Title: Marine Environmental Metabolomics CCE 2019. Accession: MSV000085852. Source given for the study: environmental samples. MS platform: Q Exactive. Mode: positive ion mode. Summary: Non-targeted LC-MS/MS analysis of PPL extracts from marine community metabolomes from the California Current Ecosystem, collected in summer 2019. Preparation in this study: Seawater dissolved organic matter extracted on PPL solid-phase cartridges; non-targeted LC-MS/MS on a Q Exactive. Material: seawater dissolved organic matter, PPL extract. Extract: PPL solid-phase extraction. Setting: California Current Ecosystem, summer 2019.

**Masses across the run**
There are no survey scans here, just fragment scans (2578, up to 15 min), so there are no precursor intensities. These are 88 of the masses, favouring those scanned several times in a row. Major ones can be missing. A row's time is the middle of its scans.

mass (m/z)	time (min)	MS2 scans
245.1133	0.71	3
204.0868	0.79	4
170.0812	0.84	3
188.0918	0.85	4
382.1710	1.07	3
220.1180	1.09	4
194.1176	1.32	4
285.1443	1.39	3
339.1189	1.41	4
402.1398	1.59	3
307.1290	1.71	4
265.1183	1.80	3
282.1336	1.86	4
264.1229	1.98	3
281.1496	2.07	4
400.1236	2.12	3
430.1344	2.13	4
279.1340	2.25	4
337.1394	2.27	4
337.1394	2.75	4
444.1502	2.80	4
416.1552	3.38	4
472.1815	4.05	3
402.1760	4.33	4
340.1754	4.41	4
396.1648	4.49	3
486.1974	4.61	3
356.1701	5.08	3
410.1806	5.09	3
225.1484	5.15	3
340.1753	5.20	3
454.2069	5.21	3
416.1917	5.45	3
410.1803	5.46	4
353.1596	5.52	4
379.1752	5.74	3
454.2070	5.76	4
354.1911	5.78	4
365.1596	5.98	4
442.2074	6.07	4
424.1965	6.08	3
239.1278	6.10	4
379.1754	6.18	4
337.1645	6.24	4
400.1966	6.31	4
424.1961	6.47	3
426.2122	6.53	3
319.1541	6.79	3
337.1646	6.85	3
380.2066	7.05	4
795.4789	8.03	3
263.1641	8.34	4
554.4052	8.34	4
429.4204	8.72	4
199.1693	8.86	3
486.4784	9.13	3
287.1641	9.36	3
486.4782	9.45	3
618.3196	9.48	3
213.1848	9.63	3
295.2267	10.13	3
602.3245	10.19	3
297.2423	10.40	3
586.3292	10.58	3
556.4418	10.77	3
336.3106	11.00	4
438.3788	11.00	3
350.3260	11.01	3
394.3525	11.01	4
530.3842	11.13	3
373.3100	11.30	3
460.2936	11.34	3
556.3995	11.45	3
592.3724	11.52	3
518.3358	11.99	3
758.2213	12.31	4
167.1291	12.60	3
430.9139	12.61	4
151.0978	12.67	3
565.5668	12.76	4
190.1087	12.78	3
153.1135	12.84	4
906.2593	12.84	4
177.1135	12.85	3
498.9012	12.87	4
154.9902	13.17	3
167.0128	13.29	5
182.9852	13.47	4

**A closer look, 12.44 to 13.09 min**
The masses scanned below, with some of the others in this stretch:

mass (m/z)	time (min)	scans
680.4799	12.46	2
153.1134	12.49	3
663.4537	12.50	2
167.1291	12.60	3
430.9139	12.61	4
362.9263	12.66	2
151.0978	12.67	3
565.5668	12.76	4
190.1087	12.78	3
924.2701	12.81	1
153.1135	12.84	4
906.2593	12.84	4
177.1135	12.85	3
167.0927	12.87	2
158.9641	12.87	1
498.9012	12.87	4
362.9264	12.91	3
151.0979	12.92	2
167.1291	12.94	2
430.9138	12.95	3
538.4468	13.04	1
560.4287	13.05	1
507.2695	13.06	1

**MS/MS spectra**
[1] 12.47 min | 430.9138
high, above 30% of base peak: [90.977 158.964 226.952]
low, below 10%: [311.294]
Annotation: Reads as salt cluster ion.

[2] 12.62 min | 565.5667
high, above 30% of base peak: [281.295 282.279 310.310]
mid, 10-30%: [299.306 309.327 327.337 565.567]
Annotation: [M+H]+ of C36H72N2O2; probably N-[2-(hexadecanoylamino)ethyl]octadecanamide, CCCCCCCCCCCCCCCCCC(=O)NCCNC(=O)CCCCCCCCCCCCCCC or a near isomer.
Peak formulas, by exact mass: m/z 281.295 C18H37N2+; m/z 282.279 C18H36NO+; m/z 299.306 C18H39N2O+; m/z 309.327 C20H41N2+; m/z 310.310 C20H40NO+; m/z 327.337 C20H43N2O+; m/z 565.567 C36H73N2O2+ (precursor)

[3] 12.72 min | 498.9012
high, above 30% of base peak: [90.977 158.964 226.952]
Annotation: Reads as salt cluster ion.

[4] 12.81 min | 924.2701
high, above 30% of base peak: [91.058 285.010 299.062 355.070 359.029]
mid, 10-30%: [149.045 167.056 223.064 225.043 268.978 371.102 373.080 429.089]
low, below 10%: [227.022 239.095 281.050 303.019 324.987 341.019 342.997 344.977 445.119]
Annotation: Reads as siloxane background ion.

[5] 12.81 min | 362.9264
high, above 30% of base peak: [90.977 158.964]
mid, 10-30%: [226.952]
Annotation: Reads as salt cluster ion.

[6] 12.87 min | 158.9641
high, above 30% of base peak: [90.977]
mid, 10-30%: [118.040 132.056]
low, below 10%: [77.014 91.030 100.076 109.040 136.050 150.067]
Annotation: No confident formula. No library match.

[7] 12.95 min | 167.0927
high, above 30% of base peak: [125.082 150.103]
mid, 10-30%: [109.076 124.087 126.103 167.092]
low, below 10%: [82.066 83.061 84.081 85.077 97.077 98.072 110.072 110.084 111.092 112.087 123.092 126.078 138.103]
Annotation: Ion C7H11N4O+, likely [M+H]+ of C7H10N4O; structure open.
Possible structures for C7H10N4O [M+H]+ (probability): CC(=O)Nc1nc(C)nc(C)n1 (in silico) (0.09); CC(=O)Nc1nnc(C)c(C)n1 (in silico) (0.05); N-(4-amino-2-methylpyrimidin-5-yl)acetamide, CC(=O)Nc1cnc(C)nc1N (0.04); something else (0.82)
Peak formulas, by exact mass: m/z 82.066 C5H8N+ loss of C2H3N3O; m/z 83.061 C4H7N2+ loss of C3H4N2O; m/z 85.077 C4H9N2+ loss of C3H2N2O; m/z 97.077 C5H9N2+ loss of C2H2N2O; m/z 109.076 C6H9N2+ loss of CH2N2O; m/z 111.092 C6H11N2+ loss of CN2O; m/z 112.087 C5H10N3+ loss of C2HNO; m/z 124.087 C6H10N3+ loss of HNCO; m/z 125.082 C5H9N4+ loss of C2H2O; m/z 167.092 C7H11N4O+ (precursor)

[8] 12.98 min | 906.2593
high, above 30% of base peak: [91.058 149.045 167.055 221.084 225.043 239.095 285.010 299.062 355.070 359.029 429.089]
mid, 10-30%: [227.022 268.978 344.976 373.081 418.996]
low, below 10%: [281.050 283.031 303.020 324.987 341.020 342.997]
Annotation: Reads as siloxane background ion.

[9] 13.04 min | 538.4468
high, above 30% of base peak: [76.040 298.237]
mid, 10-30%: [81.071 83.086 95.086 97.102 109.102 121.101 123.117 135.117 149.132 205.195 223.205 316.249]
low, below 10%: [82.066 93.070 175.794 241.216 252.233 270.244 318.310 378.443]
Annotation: Ion formula C32H60NO5+; adduct and structure open.
Peak formulas, by exact mass: m/z 76.040 C2H6NO2+; m/z 81.071 C6H9+; m/z 82.066 C5H8N+; m/z 83.086 C6H11+; m/z 93.070 C7H9+; m/z 95.086 C7H11+; m/z 97.102 C7H13+; m/z 109.102 C8H13+; m/z 123.117 C9H15+; m/z 135.117 C10H15+; m/z 149.132 C11H17+; m/z 205.195 C15H25+; m/z 223.205 C15H27O+; m/z 252.233 C16H30NO+; m/z 270.244 C16H32NO2+; m/z 316.249 C17H34NO4+

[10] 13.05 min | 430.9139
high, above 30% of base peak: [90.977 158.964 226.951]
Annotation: Reads as salt cluster ion.

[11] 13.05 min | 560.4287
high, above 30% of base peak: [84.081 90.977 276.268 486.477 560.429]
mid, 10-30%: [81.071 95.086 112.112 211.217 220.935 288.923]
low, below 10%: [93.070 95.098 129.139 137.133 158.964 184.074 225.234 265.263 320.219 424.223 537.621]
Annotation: Ion formula C32H59NNaO5+; adduct and structure open. Another ion of the same compound would help confirm this.

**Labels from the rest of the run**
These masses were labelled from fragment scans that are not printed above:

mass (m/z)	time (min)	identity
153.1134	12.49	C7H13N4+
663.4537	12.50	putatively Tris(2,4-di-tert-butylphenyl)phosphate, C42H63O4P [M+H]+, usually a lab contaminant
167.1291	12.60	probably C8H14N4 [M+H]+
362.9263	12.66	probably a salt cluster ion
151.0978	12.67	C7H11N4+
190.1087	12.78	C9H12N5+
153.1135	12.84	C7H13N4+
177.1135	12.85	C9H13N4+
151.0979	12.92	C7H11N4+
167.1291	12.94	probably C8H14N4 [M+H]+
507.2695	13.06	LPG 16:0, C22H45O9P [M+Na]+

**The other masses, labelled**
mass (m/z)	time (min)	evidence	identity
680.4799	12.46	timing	probably [M+NH4]+ of the molecule that gives 663.4537 (putatively Tris(2,4-di-tert-butylphenyl)phosphate), usually a lab contaminant
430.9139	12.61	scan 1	probably a salt cluster ion
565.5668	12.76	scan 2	likely N-[2-(hexadecanoylamino)ethyl]octadecanamide or an isomer, C36H72N2O2 [M+H]+, usually a lab contaminant
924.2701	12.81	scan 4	probably a siloxane background ion
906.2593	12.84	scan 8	probably a siloxane background ion
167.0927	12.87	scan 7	probably C7H10N4O [M+H]+
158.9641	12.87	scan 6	not assigned
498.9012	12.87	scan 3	probably a salt cluster ion
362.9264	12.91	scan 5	probably a salt cluster ion
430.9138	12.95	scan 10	probably a salt cluster ion
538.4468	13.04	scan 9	C32H60NO5+
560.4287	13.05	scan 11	probably C32H59NNaO5+

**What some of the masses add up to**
- At 12.50 min, 2 masses probably come from one molecule, putatively Tris(2,4-di-tert-butylphenyl)phosphate (C42H63O4P), usually a lab contaminant: 663.4537 [M+H]+ and 680.4799 [M+NH4]+.